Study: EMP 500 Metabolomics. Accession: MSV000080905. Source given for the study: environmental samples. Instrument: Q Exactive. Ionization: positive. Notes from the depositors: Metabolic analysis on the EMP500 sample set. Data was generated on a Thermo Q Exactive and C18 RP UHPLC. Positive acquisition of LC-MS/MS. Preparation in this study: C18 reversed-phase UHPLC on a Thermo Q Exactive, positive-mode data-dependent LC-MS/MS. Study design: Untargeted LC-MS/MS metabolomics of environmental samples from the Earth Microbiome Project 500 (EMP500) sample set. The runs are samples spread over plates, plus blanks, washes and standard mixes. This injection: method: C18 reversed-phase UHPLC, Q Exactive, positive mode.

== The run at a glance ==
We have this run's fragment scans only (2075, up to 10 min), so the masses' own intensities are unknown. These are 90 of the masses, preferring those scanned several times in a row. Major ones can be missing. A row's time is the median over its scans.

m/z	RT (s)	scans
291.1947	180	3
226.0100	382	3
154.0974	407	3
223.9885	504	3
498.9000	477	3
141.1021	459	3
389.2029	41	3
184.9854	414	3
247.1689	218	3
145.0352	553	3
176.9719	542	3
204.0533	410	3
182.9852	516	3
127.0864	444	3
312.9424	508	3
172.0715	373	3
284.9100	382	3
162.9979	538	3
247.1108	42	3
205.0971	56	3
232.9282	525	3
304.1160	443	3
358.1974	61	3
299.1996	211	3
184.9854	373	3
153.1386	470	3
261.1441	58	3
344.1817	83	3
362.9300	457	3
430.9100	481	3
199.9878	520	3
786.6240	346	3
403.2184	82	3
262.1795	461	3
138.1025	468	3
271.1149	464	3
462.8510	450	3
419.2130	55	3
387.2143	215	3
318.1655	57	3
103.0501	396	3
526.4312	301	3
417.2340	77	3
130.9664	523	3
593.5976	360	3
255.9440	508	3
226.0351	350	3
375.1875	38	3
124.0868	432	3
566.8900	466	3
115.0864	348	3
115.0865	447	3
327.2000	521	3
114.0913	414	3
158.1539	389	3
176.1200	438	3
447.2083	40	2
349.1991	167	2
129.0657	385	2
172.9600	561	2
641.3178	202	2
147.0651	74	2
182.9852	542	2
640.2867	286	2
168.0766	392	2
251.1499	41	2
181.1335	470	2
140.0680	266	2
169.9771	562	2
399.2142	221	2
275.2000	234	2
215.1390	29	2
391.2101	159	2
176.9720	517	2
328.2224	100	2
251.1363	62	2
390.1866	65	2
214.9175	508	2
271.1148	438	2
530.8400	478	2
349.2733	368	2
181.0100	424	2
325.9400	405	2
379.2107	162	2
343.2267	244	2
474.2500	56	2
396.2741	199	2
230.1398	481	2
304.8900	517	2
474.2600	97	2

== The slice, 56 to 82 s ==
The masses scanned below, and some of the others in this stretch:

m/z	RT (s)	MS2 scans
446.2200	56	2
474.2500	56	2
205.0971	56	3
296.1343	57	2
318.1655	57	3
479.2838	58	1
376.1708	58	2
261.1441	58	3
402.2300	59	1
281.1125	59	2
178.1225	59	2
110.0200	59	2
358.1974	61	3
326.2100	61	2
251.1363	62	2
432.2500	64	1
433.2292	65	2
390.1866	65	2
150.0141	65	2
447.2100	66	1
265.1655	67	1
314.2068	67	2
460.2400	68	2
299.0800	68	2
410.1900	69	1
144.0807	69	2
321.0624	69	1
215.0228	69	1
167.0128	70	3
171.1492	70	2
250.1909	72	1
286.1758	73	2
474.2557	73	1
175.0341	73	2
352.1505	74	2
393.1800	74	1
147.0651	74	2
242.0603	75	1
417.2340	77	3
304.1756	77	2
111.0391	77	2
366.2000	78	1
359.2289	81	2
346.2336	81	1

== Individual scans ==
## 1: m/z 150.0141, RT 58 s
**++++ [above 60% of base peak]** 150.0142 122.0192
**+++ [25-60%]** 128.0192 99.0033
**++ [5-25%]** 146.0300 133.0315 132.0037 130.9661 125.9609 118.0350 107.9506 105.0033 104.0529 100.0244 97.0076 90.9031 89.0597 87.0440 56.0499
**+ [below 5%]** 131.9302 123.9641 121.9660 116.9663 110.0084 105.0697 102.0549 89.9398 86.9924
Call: Likely inorganic or metal-containing ion. A better scan would help confirm this.

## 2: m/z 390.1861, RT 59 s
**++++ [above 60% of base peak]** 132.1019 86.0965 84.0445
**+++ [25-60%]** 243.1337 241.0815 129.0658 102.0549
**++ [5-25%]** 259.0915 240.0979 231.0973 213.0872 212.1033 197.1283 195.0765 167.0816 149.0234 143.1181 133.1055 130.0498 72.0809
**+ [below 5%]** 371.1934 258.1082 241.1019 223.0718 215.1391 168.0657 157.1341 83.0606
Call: [M+H]+ of C16H27N3O8; a weak lead is Glu-Glu-Leu, CC(C)CC(NC(=O)C(CCC(=O)O)NC(=O)C(N)CCC(=O)O)C(=O)O or something close to it. Class: Polypeptides.
Possible structures for C16H27N3O8 [M+H]+ (probability):
Glu-Glu-Leu, CC(C)CC(NC(=O)C(CCC(=O)O)NC(=O)C(N)CCC(=O)O)C(=O)O: 34%
Glu-Glu-Ile, CCC(C)C(NC(=O)C(CCC(=O)O)NC(=O)C(N)CCC(=O)O)C(=O)O: 10%
something else: 56%
Peak assignments:
72.0809 = C4H10N+
83.0606 = C4H7N2+
84.0445 = C4H6NO+
86.0965 = C5H12N+
102.0549 = C4H8NO2+
129.0658 = C5H9N2O2+
130.0498 = C5H8NO3+
132.1019 = C6H14NO2+
143.1181 = C7H15N2O+
149.0234 = C8H5O3+
167.0816 = C8H11N2O2+
168.0657 = C8H10NO3+
195.0765 = C9H11N2O3+
197.1283 = C10H17N2O2+
212.1033 = C9H14N3O3+
213.0872 = C9H13N2O4+
231.0973 = C9H15N2O5+
240.0979 = C10H14N3O4+
241.0815 = C10H13N2O5+
243.1337 = C11H19N2O4+
258.1082 = C10H16N3O5+
259.0915 = C10H15N2O6+

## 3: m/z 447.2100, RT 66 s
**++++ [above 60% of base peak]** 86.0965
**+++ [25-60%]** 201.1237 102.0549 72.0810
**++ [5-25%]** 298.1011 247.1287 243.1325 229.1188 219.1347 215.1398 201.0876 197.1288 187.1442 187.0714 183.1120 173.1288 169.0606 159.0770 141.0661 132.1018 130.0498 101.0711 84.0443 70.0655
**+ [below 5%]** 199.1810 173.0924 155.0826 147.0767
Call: C18H31N4O9+; most likely C18H30N4O9 as [M+H]+. No structure assigned. Class: Polypeptides.
Peak assignments:
70.0655 = C4H8N+
72.0810 = C4H10N+
84.0443 = C4H6NO+
86.0965 = C5H12N+
101.0711 = C4H9N2O+
102.0549 = C4H8NO2+
130.0498 = C5H8NO3+
132.1018 = C6H14NO2+
141.0661 = C6H9N2O2+
147.0767 = C5H11N2O3+
159.0770 = C6H11N2O3+
169.0606 = C7H9N2O3+
173.0924 = C7H13N2O3+
173.1288 = C8H17N2O2+
183.1120 = C9H15N2O2+
187.0714 = C7H11N2O4+
187.1442 = C9H19N2O2+
197.1288 = C10H17N2O2+
199.1810 = C11H23N2O+
201.0876 = C8H13N2O4+
201.1237 = C9H17N2O3+
215.1398 = C10H19N2O3+
219.1347 = C9H19N2O4+
229.1188 = C10H17N2O4+
247.1287 = C10H19N2O5+

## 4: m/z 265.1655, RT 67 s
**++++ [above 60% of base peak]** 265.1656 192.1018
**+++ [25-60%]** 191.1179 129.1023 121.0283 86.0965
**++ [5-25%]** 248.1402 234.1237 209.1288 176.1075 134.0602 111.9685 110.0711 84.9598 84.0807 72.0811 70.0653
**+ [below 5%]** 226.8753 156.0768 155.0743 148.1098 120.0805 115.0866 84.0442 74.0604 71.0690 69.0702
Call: C13H21N4O2+; most likely C13H20N4O2 as [M+H]+. No structure assigned.
Peak assignments:
69.0702 = C5H9+
70.0653 = C4H8N+
72.0811 = C4H10N+
84.0442 = C4H6NO+
84.0807 = C5H10N+
86.0965 = C5H12N+
110.0711 = C5H8N3+
115.0866 = C5H11N2O+
120.0805 = C8H10N+
121.0283 = C7H5O2+
129.1023 = C6H13N2O+
134.0602 = C8H8NO+
156.0768 = C6H10N3O2+
176.1075 = C11H14NO+ (C2H7N3O lost)
191.1179 = C11H15N2O+ (C2H6N2O lost)
192.1018 = C11H14NO2+ (C2H7N3 lost)
209.1288 = C11H17N2O2+ (C2H4N2 lost)
234.1237 = C12H16N3O2+ (CH5N lost)
248.1402 = C13H18N3O2+ (NH3 lost)
265.1656 = C13H21N4O2+ precursor

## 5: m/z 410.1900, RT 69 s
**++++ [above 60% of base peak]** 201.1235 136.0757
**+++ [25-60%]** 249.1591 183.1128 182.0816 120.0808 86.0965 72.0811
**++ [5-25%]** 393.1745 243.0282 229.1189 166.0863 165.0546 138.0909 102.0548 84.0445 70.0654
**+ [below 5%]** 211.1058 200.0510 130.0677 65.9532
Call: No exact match. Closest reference: Glu-Val-Phe, CC(C)C(NC(=O)C(N)CCC(=O)O)C(=O)NC(Cc1ccccc1)C(=O)O ([M+H]+ 394.1973), shifted by +15.9949 (+O). That gives C19H27N3O7 ([M+H]+). Most simply an extra oxygen (hydroxylated or oxidized form), position undetermined. The link is tentative.
Peak assignments:
70.0654 = C4H8N+
72.0811 = C4H10N+
84.0445 = C4H6NO+
86.0965 = C5H12N+
102.0548 = C4H8NO2+
120.0808 = C8H10N+
136.0757 = C8H10NO+
138.0909 = C8H12NO+
165.0546 = C9H9O3+
166.0863 = C9H12NO2+
182.0816 = C9H12NO3+
183.1128 = C9H15N2O2+
201.1235 = C9H17N2O3+
229.1189 = C10H17N2O4+

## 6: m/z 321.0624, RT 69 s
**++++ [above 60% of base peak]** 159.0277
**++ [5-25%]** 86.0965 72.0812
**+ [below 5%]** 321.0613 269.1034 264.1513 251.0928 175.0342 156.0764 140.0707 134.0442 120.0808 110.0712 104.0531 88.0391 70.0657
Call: [M+Na]+ of C11H14N4O4S; best candidate, uncertain: 5'-Methylthioinosine, CSCC1OC(n2cnc3c(=O)[nH]cnc32)C(O)C1O.
Possible structures for C11H14N4O4S [M+Na]+ (probability):
5'-Methylthioinosine, CSCC1OC(n2cnc3c(=O)[nH]cnc32)C(O)C1O: 52%
CC1(n2cnc3c(=O)[nH]cnc32)OC(CO)C(O)C1S: 5%
CSC1OC(Cn2cnc3c(=O)[nH]cnc32)C(O)C1O: 4%
something else: 39%
Peak assignments:
72.0812 = C4H10N+
86.0965 = C5H12N+
110.0712 = C5H8N3+
159.0277 = C5H4N4NaO+
321.0613 = C11H14N4NaO4S+ precursor

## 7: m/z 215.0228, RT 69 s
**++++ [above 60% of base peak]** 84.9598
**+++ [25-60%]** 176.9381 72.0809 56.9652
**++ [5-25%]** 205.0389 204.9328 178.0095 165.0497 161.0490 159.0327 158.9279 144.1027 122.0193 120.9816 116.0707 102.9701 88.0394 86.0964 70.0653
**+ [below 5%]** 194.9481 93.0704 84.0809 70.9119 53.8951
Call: Small ions: 88.0394 C3H6NO2+.

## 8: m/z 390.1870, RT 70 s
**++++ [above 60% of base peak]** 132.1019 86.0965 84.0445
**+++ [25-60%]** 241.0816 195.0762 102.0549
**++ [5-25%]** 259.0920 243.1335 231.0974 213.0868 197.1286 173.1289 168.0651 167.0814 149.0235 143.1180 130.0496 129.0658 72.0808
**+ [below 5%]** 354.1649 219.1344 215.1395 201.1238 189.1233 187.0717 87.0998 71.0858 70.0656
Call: [M+H]+ of C16H27N3O8; a weak lead is Glu-Glu-Leu, CC(C)CC(NC(=O)C(CCC(=O)O)NC(=O)C(N)CCC(=O)O)C(=O)O or something close to it. Class: Polypeptides.
Possible structures for C16H27N3O8 [M+H]+ (probability):
Glu-Glu-Leu, CC(C)CC(NC(=O)C(CCC(=O)O)NC(=O)C(N)CCC(=O)O)C(=O)O: 34%
Glu-Glu-Ile, CCC(C)C(NC(=O)C(CCC(=O)O)NC(=O)C(N)CCC(=O)O)C(=O)O: 10%
something else: 56%
Peak assignments:
72.0808 = C4H10N+
84.0445 = C4H6NO+
86.0965 = C5H12N+
102.0549 = C4H8NO2+
129.0658 = C5H9N2O2+
130.0496 = C5H8NO3+
132.1019 = C6H14NO2+
143.1180 = C7H15N2O+
149.0235 = C8H5O3+
167.0814 = C8H11N2O2+
168.0651 = C8H10NO3+
173.1289 = C8H17N2O2+
195.0762 = C9H11N2O3+
197.1286 = C10H17N2O2+
213.0868 = C9H13N2O4+
231.0974 = C9H15N2O5+
241.0816 = C10H13N2O5+
243.1335 = C11H19N2O4+
259.0920 = C10H15N2O6+

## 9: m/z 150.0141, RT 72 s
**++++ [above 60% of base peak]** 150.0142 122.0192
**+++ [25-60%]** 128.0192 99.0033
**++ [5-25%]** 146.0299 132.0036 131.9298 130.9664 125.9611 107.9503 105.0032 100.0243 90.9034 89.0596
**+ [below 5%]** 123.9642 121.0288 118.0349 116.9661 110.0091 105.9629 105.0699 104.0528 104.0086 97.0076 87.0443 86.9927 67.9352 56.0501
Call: Neutral losses: H2O to 132.0036, CO to 122.0192.

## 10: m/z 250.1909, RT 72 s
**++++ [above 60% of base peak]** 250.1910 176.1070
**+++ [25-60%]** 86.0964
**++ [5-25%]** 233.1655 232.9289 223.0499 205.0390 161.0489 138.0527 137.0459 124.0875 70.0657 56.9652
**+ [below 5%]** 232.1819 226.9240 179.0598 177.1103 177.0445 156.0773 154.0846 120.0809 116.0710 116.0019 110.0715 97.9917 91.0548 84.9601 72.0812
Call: C14H24N3O+; most likely C14H23N3O as [M+H]+. No structure assigned.
Peak assignments:
70.0657 = C4H8N+
86.0964 = C5H12N+
120.0809 = C8H10N+
124.0875 = C6H10N3+
176.1070 = C11H14NO+ (C3H10N2 lost)
233.1655 = C14H21N2O+ (NH3 lost)
250.1910 = C14H24N3O+ precursor

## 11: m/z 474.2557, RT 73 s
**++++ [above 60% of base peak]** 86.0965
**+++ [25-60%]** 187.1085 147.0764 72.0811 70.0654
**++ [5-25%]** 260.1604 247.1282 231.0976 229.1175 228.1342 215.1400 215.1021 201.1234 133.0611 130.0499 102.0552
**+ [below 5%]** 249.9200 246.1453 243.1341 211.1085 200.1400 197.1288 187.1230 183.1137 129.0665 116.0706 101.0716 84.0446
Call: Best ion formula, uncertain: C20H36N5O8+. A better scan would help confirm this.
Peak assignments:
70.0654 = C4H8N+
72.0811 = C4H10N+
86.0965 = C5H12N+
102.0552 = C4H8NO2+
116.0706 = C5H10NO2+
130.0499 = C5H8NO3+
133.0611 = C4H9N2O3+
147.0764 = C5H11N2O3+
187.1085 = C8H15N2O3+
201.1234 = C9H17N2O3+
215.1021 = C9H15N2O4+
215.1400 = C10H19N2O3+
228.1342 = C10H18N3O3+
229.1175 = C10H17N2O4+
231.0976 = C9H15N2O5+
243.1341 = C11H19N2O4+
246.1453 = C10H20N3O4+
247.1282 = C10H19N2O5+
260.1604 = C11H22N3O4+

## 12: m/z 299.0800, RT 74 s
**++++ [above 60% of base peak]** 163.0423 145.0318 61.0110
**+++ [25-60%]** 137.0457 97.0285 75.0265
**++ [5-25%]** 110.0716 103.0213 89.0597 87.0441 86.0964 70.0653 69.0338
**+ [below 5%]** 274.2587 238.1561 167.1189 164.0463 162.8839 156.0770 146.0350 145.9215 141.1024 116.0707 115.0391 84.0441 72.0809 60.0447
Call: Elutes with scan 6, and the two masses fit one molecule, C11H14N4O4S, as [M+Na]+ there and [M+H]+ here. Putatively 5'-Methylthioinosine (C11H14N4O4S, [M+H]+): CSCC1OC(n2cnc3c(=O)nc[nH]c32)C(O)C1O. Belongs to 5-deoxyribonucleosides.
Peak assignments:
61.0110 = C2H5S+
69.0338 = C4H5O+
75.0265 = C3H7S+
97.0285 = C5H5O2+
103.0213 = C4H7OS+
115.0391 = C5H7O3+
137.0457 = C5H5N4O+
145.0318 = C6H9O2S+
163.0423 = C6H11O3S+

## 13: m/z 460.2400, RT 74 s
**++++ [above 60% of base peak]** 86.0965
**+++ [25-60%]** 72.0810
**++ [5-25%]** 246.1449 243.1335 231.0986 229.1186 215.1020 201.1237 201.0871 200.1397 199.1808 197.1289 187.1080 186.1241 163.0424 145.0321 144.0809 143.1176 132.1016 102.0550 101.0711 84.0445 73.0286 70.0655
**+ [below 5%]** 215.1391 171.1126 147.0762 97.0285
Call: C19H34N5O8+; most likely C19H33N5O8 as [M+H]+. No structure assigned.
Peak assignments:
70.0655 = C4H8N+
72.0810 = C4H10N+
73.0286 = C3H5O2+
84.0445 = C4H6NO+
86.0965 = C5H12N+
97.0285 = C5H5O2+
101.0711 = C4H9N2O+
102.0550 = C4H8NO2+
132.1016 = C6H14NO2+
143.1176 = C7H15N2O+
144.0809 = C10H10N+
147.0762 = C5H11N2O3+
171.1126 = C8H15N2O2+
186.1241 = C8H16N3O2+
187.1080 = C8H15N2O3+
197.1289 = C10H17N2O2+
199.1808 = C11H23N2O+
200.1397 = C9H18N3O2+
201.0871 = C8H13N2O4+
201.1237 = C9H17N2O3+
215.1020 = C9H15N2O4+
215.1391 = C10H19N2O3+
229.1186 = C10H17N2O4+
231.0986 = C9H15N2O5+
243.1335 = C11H19N2O4+
246.1449 = C10H20N3O4+

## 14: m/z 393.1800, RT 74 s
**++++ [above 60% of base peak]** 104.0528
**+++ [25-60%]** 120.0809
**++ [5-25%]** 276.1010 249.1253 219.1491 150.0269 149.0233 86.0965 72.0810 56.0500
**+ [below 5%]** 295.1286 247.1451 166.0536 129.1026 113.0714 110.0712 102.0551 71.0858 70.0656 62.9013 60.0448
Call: Ranked ion formulas (unconfirmed): C15H29N4O6S+ 0.15. Small ions: 120.0809 C8H10N+, 86.0965 C5H12N+, 72.0810 C4H10N+, 56.0500 C3H6N+. Often a marker: 120.0809 (phenylalanine immonium), 86.0965 (leucine or isoleucine immonium); isomers are possible.

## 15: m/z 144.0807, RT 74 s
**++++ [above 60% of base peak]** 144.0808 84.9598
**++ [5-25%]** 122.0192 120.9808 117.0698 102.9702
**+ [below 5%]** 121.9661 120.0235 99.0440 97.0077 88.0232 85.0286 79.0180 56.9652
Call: Best ion formula, uncertain: C10H10N+. Much of the strong signal is not assigned to this ion.

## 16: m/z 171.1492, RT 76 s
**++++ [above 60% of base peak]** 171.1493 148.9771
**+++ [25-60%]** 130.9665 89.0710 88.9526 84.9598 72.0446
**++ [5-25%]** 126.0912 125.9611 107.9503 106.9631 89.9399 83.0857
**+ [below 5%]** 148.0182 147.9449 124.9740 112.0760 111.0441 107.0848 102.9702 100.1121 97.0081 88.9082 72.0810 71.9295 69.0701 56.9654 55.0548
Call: Best ion formula, uncertain: C9H19N2O+. Much of the strong signal is not assigned to this ion.

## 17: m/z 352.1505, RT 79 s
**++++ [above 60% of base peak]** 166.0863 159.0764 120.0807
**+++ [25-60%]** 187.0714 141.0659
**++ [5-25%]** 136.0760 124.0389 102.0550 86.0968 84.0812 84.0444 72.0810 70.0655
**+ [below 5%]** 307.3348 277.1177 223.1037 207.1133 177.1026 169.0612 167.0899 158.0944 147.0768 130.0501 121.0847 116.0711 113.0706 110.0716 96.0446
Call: [M+H]+ of C16H21N3O6; a weak lead is Gly-Glu-Phe, NCC(=O)NC(CCC(=O)O)C(=O)NC(Cc1ccccc1)C(=O)O or something close to it. Class: Carboxylic acids and derivatives.
Peak assignments:
70.0655 = C4H8N+
72.0810 = C4H10N+
84.0444 = C4H6NO+
84.0812 = C5H10N+
86.0968 = C5H12N+
96.0446 = C5H6NO+
102.0550 = C4H8NO2+
120.0807 = C8H10N+
124.0389 = C6H6NO2+
136.0760 = C8H10NO+
141.0659 = C6H9N2O2+
159.0764 = C6H11N2O3+
166.0863 = C9H12NO2+
169.0612 = C7H9N2O3+
187.0714 = C7H11N2O4+

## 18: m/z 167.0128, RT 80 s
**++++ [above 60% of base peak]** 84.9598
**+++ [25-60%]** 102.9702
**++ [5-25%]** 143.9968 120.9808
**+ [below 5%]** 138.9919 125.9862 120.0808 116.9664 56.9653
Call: Likely inorganic or metal-containing ion.

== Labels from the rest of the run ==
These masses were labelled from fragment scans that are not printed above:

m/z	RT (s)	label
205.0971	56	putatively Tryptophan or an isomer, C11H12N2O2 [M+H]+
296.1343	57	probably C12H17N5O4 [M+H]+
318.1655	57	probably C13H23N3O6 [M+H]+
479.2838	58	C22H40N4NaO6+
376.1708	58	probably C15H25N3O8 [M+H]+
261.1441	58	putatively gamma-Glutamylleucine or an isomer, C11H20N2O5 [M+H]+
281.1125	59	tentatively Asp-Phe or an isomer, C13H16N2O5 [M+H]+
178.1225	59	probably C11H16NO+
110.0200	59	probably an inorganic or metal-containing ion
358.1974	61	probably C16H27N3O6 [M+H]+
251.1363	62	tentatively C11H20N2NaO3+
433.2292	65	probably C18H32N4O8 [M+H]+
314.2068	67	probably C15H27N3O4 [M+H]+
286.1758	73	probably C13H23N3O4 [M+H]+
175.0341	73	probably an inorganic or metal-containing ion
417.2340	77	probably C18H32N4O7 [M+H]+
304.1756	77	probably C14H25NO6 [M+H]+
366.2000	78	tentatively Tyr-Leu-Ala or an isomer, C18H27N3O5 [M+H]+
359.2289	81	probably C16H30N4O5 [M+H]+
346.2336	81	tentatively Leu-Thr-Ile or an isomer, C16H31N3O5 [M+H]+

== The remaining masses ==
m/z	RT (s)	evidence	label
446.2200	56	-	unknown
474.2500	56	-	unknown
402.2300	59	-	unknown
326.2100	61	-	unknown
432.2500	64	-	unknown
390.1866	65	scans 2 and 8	tentatively Glu-Glu-Leu or an isomer, C16H27N3O8 [M+H]+
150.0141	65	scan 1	probably an inorganic or metal-containing ion
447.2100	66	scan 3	probably C18H30N4O9 [M+H]+
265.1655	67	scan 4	probably C13H20N4O2 [M+H]+
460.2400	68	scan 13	probably C19H33N5O8 [M+H]+
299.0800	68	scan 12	putatively 5'-Methylthioinosine, C11H14N4O4S [M+H]+
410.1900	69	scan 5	probably C19H27N3O7 [M+H]+
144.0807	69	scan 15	tentatively C10H10N+ (the spectrum may be mixed)
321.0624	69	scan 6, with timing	probably [M+Na]+ of the molecule that gives 299.0800 (putatively 5'-Methylthioinosine)
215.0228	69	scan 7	unknown
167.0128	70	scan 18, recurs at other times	probably an inorganic or metal-containing ion (perhaps background, or a peak's tail)
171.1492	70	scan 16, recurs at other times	tentatively C9H19N2O+ (the spectrum may be mixed) (perhaps background, or a peak's tail)
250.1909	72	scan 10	probably C14H23N3O [M+H]+
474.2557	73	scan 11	tentatively C20H36N5O8+
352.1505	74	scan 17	tentatively Gly-Glu-Phe or an isomer, C16H21N3O6 [M+H]+
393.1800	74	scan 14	unknown
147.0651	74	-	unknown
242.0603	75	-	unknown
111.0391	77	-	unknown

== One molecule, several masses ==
- At 68 s, 2 masses probably come from one molecule, putatively 5'-Methylthioinosine (C11H14N4O4S): 299.0800 [M+H]+ and 321.0624 [M+Na]+.